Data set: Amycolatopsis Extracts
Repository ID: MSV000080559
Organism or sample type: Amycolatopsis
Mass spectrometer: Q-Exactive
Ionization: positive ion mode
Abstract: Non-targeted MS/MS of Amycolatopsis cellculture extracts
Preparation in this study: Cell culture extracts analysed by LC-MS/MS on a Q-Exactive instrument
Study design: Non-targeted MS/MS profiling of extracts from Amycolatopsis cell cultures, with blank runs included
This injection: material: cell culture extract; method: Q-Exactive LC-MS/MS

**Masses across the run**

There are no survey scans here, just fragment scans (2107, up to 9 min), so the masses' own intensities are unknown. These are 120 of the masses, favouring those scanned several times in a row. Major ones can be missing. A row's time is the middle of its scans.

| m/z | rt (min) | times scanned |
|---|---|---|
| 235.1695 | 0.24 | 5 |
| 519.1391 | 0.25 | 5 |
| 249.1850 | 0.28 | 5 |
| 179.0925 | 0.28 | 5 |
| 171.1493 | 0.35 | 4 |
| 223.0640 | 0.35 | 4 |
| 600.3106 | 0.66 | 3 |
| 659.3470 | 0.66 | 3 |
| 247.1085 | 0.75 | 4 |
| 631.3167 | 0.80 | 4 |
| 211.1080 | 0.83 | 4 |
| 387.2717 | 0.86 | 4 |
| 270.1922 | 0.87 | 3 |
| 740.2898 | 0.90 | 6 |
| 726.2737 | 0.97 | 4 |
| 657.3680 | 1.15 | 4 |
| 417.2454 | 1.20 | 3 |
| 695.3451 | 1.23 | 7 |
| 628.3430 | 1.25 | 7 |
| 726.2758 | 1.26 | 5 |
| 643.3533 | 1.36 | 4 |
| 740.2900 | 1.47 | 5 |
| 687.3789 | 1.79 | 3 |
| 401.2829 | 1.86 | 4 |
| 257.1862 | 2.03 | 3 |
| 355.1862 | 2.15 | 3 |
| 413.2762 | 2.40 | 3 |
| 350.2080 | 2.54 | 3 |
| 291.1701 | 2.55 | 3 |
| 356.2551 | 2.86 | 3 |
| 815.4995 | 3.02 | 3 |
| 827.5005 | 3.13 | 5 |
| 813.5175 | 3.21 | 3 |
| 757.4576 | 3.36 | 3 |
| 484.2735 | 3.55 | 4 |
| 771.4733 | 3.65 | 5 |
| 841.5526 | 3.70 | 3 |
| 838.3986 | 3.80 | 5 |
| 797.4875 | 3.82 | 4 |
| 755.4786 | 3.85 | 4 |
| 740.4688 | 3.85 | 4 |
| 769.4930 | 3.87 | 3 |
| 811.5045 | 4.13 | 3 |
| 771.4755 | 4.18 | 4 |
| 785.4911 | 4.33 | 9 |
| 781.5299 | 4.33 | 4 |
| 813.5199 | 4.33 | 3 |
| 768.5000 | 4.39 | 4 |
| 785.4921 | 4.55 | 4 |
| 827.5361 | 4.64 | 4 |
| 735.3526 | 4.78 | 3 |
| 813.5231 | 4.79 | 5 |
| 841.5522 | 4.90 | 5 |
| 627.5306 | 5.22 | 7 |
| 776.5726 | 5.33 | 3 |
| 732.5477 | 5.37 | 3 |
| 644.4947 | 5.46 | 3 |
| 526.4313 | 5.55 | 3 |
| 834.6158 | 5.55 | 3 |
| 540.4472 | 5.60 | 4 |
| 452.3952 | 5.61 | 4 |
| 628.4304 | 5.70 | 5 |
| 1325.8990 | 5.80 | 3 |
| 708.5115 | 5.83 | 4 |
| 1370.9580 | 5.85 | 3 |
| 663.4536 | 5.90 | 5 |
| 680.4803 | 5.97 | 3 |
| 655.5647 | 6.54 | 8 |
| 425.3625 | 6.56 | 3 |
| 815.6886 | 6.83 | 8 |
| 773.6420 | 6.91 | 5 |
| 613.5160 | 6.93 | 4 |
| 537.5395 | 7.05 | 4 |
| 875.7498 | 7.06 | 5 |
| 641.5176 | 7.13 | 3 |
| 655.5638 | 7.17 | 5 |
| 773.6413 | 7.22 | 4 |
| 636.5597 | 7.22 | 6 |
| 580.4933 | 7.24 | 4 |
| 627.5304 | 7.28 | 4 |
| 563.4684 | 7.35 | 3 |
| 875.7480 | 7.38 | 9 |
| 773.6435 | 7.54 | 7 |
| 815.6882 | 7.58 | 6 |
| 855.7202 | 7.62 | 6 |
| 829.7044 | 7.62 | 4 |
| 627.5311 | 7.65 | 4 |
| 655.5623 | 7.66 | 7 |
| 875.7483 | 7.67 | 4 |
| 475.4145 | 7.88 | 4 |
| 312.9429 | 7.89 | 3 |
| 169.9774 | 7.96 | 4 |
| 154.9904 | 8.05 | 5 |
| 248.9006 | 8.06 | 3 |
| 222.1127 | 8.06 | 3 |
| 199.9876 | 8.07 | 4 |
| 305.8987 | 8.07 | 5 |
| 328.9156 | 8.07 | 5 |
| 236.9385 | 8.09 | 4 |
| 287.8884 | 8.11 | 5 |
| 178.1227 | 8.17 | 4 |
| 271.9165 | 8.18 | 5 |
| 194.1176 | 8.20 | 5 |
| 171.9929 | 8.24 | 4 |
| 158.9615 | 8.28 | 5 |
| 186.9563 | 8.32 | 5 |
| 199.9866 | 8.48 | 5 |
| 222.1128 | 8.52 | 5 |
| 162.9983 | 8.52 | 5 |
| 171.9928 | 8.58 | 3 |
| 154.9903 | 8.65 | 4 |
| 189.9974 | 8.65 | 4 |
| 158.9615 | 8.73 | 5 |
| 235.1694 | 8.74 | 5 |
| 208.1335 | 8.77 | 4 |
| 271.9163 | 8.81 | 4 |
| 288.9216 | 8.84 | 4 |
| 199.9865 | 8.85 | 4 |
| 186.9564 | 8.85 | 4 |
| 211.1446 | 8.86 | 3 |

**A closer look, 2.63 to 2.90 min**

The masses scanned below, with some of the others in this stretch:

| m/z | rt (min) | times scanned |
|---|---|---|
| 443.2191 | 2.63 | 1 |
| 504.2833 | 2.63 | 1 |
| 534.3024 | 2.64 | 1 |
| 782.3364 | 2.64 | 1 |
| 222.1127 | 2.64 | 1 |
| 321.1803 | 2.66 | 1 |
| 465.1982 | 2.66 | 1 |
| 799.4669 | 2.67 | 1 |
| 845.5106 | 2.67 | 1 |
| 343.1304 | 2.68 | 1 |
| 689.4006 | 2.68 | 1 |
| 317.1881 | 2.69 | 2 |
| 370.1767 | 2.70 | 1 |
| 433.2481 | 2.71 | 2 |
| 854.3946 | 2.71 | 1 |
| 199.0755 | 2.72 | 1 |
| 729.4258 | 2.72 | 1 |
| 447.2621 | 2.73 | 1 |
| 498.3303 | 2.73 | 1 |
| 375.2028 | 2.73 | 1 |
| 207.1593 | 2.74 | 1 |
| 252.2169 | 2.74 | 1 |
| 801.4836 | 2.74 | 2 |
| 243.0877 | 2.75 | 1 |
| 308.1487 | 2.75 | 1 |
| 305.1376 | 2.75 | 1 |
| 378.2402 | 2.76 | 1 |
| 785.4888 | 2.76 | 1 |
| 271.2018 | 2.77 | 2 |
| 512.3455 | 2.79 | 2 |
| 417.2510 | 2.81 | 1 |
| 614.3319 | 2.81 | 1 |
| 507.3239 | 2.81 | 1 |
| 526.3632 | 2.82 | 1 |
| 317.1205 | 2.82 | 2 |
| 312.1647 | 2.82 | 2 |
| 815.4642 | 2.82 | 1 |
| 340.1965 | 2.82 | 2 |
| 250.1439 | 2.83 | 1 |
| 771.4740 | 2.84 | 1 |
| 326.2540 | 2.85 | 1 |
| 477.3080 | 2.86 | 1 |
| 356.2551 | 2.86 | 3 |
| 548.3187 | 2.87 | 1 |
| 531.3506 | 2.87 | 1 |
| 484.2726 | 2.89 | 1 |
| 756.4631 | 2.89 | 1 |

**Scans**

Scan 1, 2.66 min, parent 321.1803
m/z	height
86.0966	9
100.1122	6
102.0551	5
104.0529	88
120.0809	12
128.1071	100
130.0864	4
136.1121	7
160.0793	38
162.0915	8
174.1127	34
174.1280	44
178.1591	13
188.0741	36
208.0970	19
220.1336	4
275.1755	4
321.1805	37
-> Best ion formula, uncertain: C17H25N2O4+.
Peak assignments: 86.0966 C5H12N+ | 100.1122 C6H14N+ | 102.0551 C4H8NO2+ | 120.0809 C8H10N+ | 128.1071 C7H14NO+ (loss of C10H11NO3) | 130.0864 C6H12NO2+ (loss of C11H13NO2) | 136.1121 C9H14N+ (loss of C8H11NO4) | 162.0915 C10H12NO+ (loss of C7H13NO3) | 174.1127 C8H16NO3+ (loss of C9H9NO) | 174.1280 C12H16N+ (loss of C5H9NO4) | 178.1591 C12H20N+ (loss of C5H5NO4) | 208.0970 C11H14NO3+ (loss of C6H11NO) | 220.1336 C13H18NO2+ (loss of C4H7NO2) | 275.1755 C16H23N2O2+ (loss of CH2O2) | 321.1805 C17H25N2O4+ (precursor)

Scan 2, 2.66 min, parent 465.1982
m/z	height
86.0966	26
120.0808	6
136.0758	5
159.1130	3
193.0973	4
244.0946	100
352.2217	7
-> Fragments with one fitting formula: 120.0808 C8H10N+, 86.0966 C5H12N+. Often a marker: 86.0966 (leucine or isoleucine immonium); isomers are possible. Candidate ion formulas, none certain: C21H29N4O8+, score 0.15. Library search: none.

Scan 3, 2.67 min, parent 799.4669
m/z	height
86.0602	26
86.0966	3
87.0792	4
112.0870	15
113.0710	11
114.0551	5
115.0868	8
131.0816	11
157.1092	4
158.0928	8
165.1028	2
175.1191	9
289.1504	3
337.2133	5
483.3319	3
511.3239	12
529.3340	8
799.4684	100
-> Fragments with one fitting formula: 131.0816 C5H11N2O2+, 115.0868 C5H11N2O+, 114.0551 C5H8NO2+, 113.0710 C5H9N2O+, 86.0966 C5H12N+, 86.0602 C4H8NO+. Formula: undetermined. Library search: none.

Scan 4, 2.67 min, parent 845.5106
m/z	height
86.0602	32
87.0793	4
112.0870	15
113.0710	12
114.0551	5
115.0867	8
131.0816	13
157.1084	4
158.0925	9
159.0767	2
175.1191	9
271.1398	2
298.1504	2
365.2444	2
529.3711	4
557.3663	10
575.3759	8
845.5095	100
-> Fragments with one fitting formula: 131.0816 C5H11N2O2+, 115.0867 C5H11N2O+, 114.0551 C5H8NO2+, 113.0710 C5H9N2O+, 86.0602 C4H8NO+. Formula: undetermined. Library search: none.

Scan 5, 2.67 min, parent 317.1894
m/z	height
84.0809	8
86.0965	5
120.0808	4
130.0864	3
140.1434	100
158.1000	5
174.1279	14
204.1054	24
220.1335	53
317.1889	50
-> C15H29N2O3S+; most likely C15H28N2O3S as [M+H]+. No structure assigned.
Peak assignments: 84.0809 C5H10N+ | 86.0965 C5H12N+ | 120.0808 C8H10N+ | 140.1434 C9H18N+ (loss of C6H11NO3S) | 158.1000 C8H16NS+ (loss of C7H13NO3) | 174.1279 C12H16N+ | 204.1054 C9H18NO2S+ (loss of C6H11NO) | 220.1335 C13H18NO2+ | 317.1889 C15H29N2O3S+ (precursor)

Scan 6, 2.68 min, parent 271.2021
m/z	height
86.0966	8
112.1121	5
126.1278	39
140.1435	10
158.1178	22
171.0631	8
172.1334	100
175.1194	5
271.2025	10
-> C14H27N2O3+; most likely C14H26N2O3 as [M+H]+. No structure assigned. Class: Carboxylic acids and derivatives.
Peak assignments: 86.0966 C5H12N+ (loss of C9H15NO3) | 112.1121 C7H14N+ (loss of C7H13NO3) | 126.1278 C8H16N+ (loss of C6H11NO3) | 140.1435 C9H18N+ (loss of C5H9NO3) | 158.1178 C8H16NO2+ (loss of C6H11NO) | 172.1334 C9H18NO2+ (loss of C5H9NO) | 271.2025 C14H27N2O3+ (precursor)

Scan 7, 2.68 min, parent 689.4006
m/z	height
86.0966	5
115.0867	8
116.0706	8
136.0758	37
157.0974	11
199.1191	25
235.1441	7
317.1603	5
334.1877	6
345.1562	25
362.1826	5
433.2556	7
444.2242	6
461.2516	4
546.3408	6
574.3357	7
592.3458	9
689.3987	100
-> Fragments with one fitting formula: 116.0706 C5H10NO2+, 115.0867 C5H11N2O+, 86.0966 C5H12N+. Formula: undetermined. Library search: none.

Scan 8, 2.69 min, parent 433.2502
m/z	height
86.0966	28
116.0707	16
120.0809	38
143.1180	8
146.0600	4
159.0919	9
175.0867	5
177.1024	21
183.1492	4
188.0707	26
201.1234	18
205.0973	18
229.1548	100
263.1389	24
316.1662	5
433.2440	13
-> Fragments with one fitting formula: 159.0919 C10H11N2+, 120.0809 C8H10N+, 116.0707 C5H10NO2+, 86.0966 C5H12N+. Often a marker: 120.0809 (phenylalanine immonium), 86.0966 (leucine or isoleucine immonium); isomers are possible. Formula: undetermined. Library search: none.

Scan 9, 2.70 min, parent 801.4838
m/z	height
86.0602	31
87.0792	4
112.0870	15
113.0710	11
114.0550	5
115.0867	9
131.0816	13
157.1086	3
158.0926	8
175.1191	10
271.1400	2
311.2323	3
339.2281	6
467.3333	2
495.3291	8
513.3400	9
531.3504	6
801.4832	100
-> Fragments with one fitting formula: 131.0816 C5H11N2O2+, 115.0867 C5H11N2O+, 114.0550 C5H8NO2+, 113.0710 C5H9N2O+, 86.0602 C4H8NO+. Formula: undetermined. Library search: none.

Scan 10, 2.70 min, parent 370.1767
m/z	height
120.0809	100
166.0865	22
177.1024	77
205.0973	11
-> Tentatively Gly-Phe-Phe, NCC(=O)NC(Cc1ccccc1)C(=O)NC(Cc1ccccc1)C(=O)O or a related isomer (C20H23N3O4, [M+H]+).
Peak assignments: 120.0809 C8H10N+ | 166.0865 C9H12NO2+ | 177.1024 C10H13N2O+ (loss of C10H11NO3) | 205.0973 C11H13N2O2+ (loss of C9H11NO2)

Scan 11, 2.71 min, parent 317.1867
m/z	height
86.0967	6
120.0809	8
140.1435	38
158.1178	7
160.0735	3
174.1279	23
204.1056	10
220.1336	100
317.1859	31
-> Fragments with one fitting formula: 174.1279 C12H16N+, 140.1435 C9H18N+, 120.0809 C8H10N+, 86.0967 C5H12N+. Candidate ion formulas, none certain: C18H25N2O3+, score 0.15. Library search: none.

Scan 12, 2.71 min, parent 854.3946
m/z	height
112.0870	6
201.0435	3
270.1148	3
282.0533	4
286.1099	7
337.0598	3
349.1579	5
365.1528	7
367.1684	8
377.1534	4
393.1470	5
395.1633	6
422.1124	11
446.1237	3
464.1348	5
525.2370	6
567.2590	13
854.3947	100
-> Formula: undetermined. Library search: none.

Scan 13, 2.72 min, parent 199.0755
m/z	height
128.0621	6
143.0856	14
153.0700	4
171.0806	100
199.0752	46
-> Ion formula C13H11O2+; adduct and structure open.
Peak assignments: 143.0856 C11H11+ (loss of C2O2) | 153.0700 C12H9+ (loss of CH2O2) | 171.0806 C12H11O+ (loss of CO) | 199.0752 C13H11O2+ (precursor)

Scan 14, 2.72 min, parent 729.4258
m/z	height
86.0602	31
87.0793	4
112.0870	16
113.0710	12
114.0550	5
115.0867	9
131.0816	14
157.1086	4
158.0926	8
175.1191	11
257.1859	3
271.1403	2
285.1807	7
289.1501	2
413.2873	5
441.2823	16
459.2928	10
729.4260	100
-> Fragments with one fitting formula: 131.0816 C5H11N2O2+, 115.0867 C5H11N2O+, 114.0550 C5H8NO2+, 113.0710 C5H9N2O+, 86.0602 C4H8NO+. Formula: undetermined. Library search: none.

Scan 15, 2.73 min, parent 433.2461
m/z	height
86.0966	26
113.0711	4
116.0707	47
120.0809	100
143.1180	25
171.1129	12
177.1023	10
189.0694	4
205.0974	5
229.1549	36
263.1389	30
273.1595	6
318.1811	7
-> C22H33N4O5+; most likely C22H32N4O5 as [M+H]+. No structure assigned.
Ranked candidates for C22H32N4O5 [M+H]+: 9% CC(C)CC(NC(=O)CN)C(=O)NC(Cc1ccccc1)C(=O)N1CCCC1C(=O)O (in silico) | 5% CCC(C)C(NC(=O)CN)C(=O)NC(Cc1ccccc1)C(=O)N1CCCC1C(=O)O (in silico) | 86% not listed
Peak assignments: 86.0966 C5H12N+ | 116.0707 C5H10NO2+ | 120.0809 C8H10N+ | 143.1180 C7H15N2O+ | 171.1129 C8H15N2O2+ | 177.1023 C10H13N2O+ | 205.0974 C11H13N2O2+ | 229.1549 C11H21N2O3+ | 263.1389 C14H19N2O3+ (loss of C8H14N2O2) | 273.1595 C16H21N2O2+ (loss of C6H12N2O3) | 318.1811 C17H24N3O3+ (loss of C5H9NO2)

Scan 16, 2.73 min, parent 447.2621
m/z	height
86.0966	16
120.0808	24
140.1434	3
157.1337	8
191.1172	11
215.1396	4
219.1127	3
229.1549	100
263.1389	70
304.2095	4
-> C23H35N4O5+; most likely C23H34N4O5 as [M+H]+. No structure assigned. Class: Polypeptides.
Peak assignments: 86.0966 C5H12N+ | 120.0808 C8H10N+ | 157.1337 C8H17N2O+ | 191.1172 C11H15N2O+ | 229.1549 C11H21N2O3+ | 263.1389 C14H19N2O3+ (loss of C9H16N2O2)

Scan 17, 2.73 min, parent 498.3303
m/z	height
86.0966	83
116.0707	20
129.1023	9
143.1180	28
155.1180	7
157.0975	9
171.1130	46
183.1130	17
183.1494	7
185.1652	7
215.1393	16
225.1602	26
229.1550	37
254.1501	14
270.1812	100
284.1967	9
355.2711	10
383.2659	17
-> C24H44N5O6+; most likely C24H43N5O6 as [M+H]+. No structure assigned.
Peak assignments: 86.0966 C5H12N+ | 116.0707 C5H10NO2+ | 129.1023 C6H13N2O+ | 143.1180 C7H15N2O+ | 155.1180 C8H15N2O+ | 157.0975 C7H13N2O2+ | 171.1130 C8H15N2O2+ | 183.1130 C9H15N2O2+ | 183.1494 C10H19N2O+ | 185.1652 C10H21N2O+ | 215.1393 C10H19N2O3+ | 225.1602 C12H21N2O2+ | 229.1550 C11H21N2O3+ | 254.1501 C12H20N3O3+ | 270.1812 C13H24N3O3+ | 284.1967 C14H26N3O3+ | 355.2711 C18H35N4O3+ (loss of C6H9NO3) | 383.2659 C19H35N4O4+ (loss of C5H9NO2)

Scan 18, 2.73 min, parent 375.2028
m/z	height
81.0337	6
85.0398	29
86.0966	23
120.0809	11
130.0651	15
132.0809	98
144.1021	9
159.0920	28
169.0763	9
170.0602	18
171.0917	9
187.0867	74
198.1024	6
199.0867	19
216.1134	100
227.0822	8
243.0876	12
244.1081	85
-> Tentatively CC(C)CC(NC(=O)C(Cc1c[nH]c2ccccc12)NC(=O)CN)C(=O)O or a related isomer (C19H26N4O4, [M+H]+). Class: Carboxylic acids and derivatives.
Ranked candidates for C19H26N4O4 [M+H]+: 6% CC(C)CC(NC(=O)C(Cc1c[nH]c2ccccc12)NC(=O)CN)C(=O)O | 6% CCC(C)C(NC(=O)C(Cc1c[nH]c2ccccc12)NC(=O)CN)C(=O)O | 88% not listed
Peak assignments: 81.0337 C5H5O+ | 85.0398 C3H5N2O+ | 86.0966 C5H12N+ | 120.0809 C8H10N+ | 130.0651 C9H8N+ | 132.0809 C9H10N+ | 144.1021 C7H14NO2+ | 159.0920 C10H11N2+ | 169.0763 C11H9N2+ | 170.0602 C11H8NO+ | 171.0917 C11H11N2+ | 187.0867 C11H11N2O+ (loss of C8H16N2O3) | 198.1024 C12H12N3+ (loss of C7H15NO4) | 199.0867 C12H11N2O+ (loss of C7H16N2O3) | 216.1134 C12H14N3O+ (loss of C7H13NO3) | 227.0822 C13H11N2O2+ (loss of C6H16N2O2) | 243.0876 C12H11N4O2+ (loss of C7H16O2) | 244.1081 C13H14N3O2+ (loss of C6H13NO2)

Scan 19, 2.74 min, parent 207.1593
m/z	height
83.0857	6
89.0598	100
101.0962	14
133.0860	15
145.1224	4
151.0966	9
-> [M+H]+ of C10H22O4: Triethylene glycol monobutyl ether, CCCCOCCOCCOCCO. Class: Organooxygen compounds.
Ranked candidates for C10H22O4 [M+H]+: 98% Triethylene glycol monobutyl ether, CCCCOCCOCCOCCO | 2% not listed
Peak assignments: 83.0857 C6H11+ | 89.0598 C4H9O2+ (loss of C6H14O2) | 101.0962 C6H13O+ (loss of C4H10O3) | 133.0860 C6H13O3+ (loss of C4H10O) | 151.0966 C6H15O4+ (loss of C4H8)

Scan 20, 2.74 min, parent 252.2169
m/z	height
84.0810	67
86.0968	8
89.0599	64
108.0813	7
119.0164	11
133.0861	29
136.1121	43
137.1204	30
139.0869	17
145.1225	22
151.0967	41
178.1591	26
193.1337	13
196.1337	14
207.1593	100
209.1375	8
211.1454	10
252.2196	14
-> Ion formula C12H30NO4+; adduct and structure open. Class: Organooxygen compounds. A better scan would help confirm this.
Peak assignments: 89.0599 C4H9O2+ | 133.0861 C6H13O3+ | 151.0967 C6H15O4+ (loss of C6H15N) | 207.1593 C10H23O4+ (loss of C2H7N) | 252.2196 C12H30NO4+ (precursor)

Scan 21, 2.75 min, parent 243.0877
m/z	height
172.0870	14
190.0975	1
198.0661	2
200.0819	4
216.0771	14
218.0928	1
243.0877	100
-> [M+H]+ of lumichrome (C12H10N4O2); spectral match. Cc1cc2nc3[nH]c(=O)[nH]c(=O)c3nc2cc1C.
Peak assignments: 172.0870 C10H10N3+ (loss of C2HNO2) | 198.0661 C11H8N3O+ (loss of CH3NO) | 200.0819 C11H10N3O+ (loss of HNCO) | 216.0771 C11H10N3O2+ (loss of HCN) | 243.0877 C12H11N4O2+ (precursor)

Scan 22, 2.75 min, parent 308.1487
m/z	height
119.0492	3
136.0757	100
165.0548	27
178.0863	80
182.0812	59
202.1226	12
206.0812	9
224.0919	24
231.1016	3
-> C16H22NO5+; most likely C16H21NO5 as [M+H]+. No structure assigned. Class: Carboxylic acids and derivatives.
Peak assignments: 136.0757 C8H10NO+ (loss of C8H12O4) | 165.0548 C9H9O3+ (loss of C7H13NO2) | 178.0863 C10H12NO2+ (loss of C6H10O3) | 182.0812 C9H12NO3+ (loss of C7H10O2) | 202.1226 C13H16NO+ (loss of C3H6O4) | 206.0812 C11H12NO3+ (loss of C5H10O2) | 224.0919 C11H14NO4+ (loss of C5H8O)

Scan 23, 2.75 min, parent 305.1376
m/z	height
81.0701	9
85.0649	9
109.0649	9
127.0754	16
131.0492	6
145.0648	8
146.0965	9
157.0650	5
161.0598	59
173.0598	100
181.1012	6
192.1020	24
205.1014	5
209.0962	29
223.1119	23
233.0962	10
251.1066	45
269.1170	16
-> C17H21O5+; most likely C17H20O5 as [M+H]+. No structure assigned.
Peak assignments: 81.0701 C6H9+ | 85.0649 C5H9O+ | 109.0649 C7H9O+ (loss of C10H12O4) | 127.0754 C7H11O2+ (loss of C10H10O3) | 131.0492 C9H7O+ (loss of C8H14O4) | 145.0648 C10H9O+ (loss of C7H12O4) | 157.0650 C11H9O+ (loss of C6H12O4) | 161.0598 C10H9O2+ (loss of C7H12O3) | 173.0598 C11H9O2+ (loss of C6H12O3) | 181.1012 C14H13+ (loss of C3H8O5) | 205.1014 C16H13+ | 209.0962 C15H13O+ | 223.1119 C16H15O+ | 233.0962 C17H13O+ | 251.1066 C17H15O2+ (loss of 3 H2O) | 269.1170 C17H17O3+ (loss of 2 H2O)

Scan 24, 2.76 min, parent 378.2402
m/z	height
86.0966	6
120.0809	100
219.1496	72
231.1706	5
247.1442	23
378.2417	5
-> Tentatively Phe-Leu-Val, CC(C)CC(NC(=O)C(N)Cc1ccccc1)C(=O)NC(C(=O)O)C(C)C or a related isomer (C20H31N3O4, [M+H]+).
Peak assignments: 86.0966 C5H12N+ | 120.0809 C8H10N+ | 219.1496 C13H19N2O+ (loss of C7H13NO3) | 231.1706 C11H23N2O3+ (loss of C9H9NO) | 247.1442 C14H19N2O2+ (loss of C6H13NO2) | 378.2417 C20H32N3O4+ (precursor)

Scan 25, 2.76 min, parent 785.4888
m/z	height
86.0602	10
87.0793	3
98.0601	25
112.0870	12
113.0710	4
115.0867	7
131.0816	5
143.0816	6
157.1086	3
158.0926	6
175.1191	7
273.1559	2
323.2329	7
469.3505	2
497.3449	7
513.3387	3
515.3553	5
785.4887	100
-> Best ion formula, uncertain: C35H65N10O10+.
Peak assignments: 86.0602 C4H8NO+ | 98.0601 C5H8NO+ | 112.0870 C5H10N3+ | 113.0710 C5H9N2O+ | 115.0867 C5H11N2O+ | 131.0816 C5H11N2O2+ | 143.0816 C6H11N2O2+ | 157.1086 C6H13N4O+ | 158.0926 C6H12N3O2+ | 175.1191 C6H15N4O2+ | 323.2329 C18H31N2O3+ | 785.4887 C35H65N10O10+ (precursor)

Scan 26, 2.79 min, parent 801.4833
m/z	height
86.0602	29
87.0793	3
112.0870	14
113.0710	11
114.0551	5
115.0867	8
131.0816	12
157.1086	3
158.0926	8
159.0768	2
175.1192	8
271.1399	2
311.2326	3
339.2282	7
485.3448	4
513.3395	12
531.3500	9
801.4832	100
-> Fragments with one fitting formula: 131.0816 C5H11N2O2+, 115.0867 C5H11N2O+, 114.0551 C5H8NO2+, 113.0710 C5H9N2O+, 86.0602 C4H8NO+. Formula: undetermined. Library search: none.

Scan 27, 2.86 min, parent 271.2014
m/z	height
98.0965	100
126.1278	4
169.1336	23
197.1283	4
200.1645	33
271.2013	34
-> Best ion formula, uncertain: C14H27N2O3+. Class: Carboxylic acids and derivatives.
Peak assignments: 98.0965 C6H12N+ (loss of C8H15NO3) | 169.1336 C9H17N2O+ (loss of C5H10O2) | 200.1645 C11H22NO2+ (loss of C3H5NO) | 271.2013 C14H27N2O3+ (precursor)

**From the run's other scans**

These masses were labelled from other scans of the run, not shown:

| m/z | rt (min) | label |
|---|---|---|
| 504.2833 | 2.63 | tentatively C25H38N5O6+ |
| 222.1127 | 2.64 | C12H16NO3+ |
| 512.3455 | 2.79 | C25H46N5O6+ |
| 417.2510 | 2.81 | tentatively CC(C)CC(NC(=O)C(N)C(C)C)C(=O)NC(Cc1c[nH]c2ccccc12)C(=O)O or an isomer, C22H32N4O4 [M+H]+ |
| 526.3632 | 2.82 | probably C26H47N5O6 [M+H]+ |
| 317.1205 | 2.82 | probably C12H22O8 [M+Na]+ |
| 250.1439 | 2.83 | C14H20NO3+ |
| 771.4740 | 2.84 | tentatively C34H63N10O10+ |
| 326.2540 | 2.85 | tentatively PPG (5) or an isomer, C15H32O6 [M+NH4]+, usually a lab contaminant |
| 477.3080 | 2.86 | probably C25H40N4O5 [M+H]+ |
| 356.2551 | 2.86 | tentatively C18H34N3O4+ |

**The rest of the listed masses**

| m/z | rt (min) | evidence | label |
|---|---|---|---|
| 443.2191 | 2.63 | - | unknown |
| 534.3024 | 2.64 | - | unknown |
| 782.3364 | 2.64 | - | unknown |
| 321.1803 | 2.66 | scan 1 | tentatively C17H25N2O4+ |
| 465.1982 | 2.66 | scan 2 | unknown |
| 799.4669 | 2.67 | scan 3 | unknown |
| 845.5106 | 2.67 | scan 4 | unknown |
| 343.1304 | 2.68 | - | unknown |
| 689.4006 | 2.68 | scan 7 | unknown |
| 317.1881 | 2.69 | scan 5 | probably C15H28N2O3S [M+H]+ |
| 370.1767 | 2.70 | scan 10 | tentatively Gly-Phe-Phe or an isomer, C20H23N3O4 [M+H]+ |
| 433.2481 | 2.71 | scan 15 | probably C22H32N4O5 [M+H]+ |
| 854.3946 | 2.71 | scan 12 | unknown |
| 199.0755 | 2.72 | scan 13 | C13H11O2+ |
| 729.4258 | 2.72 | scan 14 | unknown |
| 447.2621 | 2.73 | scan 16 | probably C23H34N4O5 [M+H]+ |
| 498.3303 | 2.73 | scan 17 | probably C24H43N5O6 [M+H]+ |
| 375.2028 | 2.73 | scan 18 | tentatively CC(C)CC(NC(=O)C(Cc1c[nH]c2ccccc12)NC(=O)CN)C(=O)O or an isomer, C19H26N4O4 [M+H]+ |
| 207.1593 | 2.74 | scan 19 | Triethylene glycol monobutyl ether, C10H22O4 [M+H]+, usually a lab contaminant |
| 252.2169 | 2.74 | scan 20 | probably C12H30NO4+ |
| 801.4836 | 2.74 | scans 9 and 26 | unknown |
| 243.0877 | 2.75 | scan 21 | putatively lumichrome, C12H10N4O2 [M+H]+ |
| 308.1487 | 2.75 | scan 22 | probably C16H21NO5 [M+H]+ |
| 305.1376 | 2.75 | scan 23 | probably C17H20O5 [M+H]+ |
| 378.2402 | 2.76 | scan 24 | tentatively Phe-Leu-Val or an isomer, C20H31N3O4 [M+H]+ |
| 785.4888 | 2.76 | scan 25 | tentatively C35H65N10O10+ |
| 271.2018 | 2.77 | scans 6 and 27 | probably C14H26N2O3 [M+H]+ |
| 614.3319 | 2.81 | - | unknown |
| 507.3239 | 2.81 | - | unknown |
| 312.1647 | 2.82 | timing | probably [M+NH4]+ of the molecule that gives 317.1205 (C12H22O8) |
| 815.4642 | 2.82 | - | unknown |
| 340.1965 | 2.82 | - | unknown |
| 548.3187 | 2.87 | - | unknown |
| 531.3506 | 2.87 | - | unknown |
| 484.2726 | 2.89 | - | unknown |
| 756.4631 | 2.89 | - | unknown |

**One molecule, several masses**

- At 2.82 min, 2 masses probably come from one molecule, C12H22O8: 317.1205 [M+Na]+ and 312.1647 [M+NH4]+.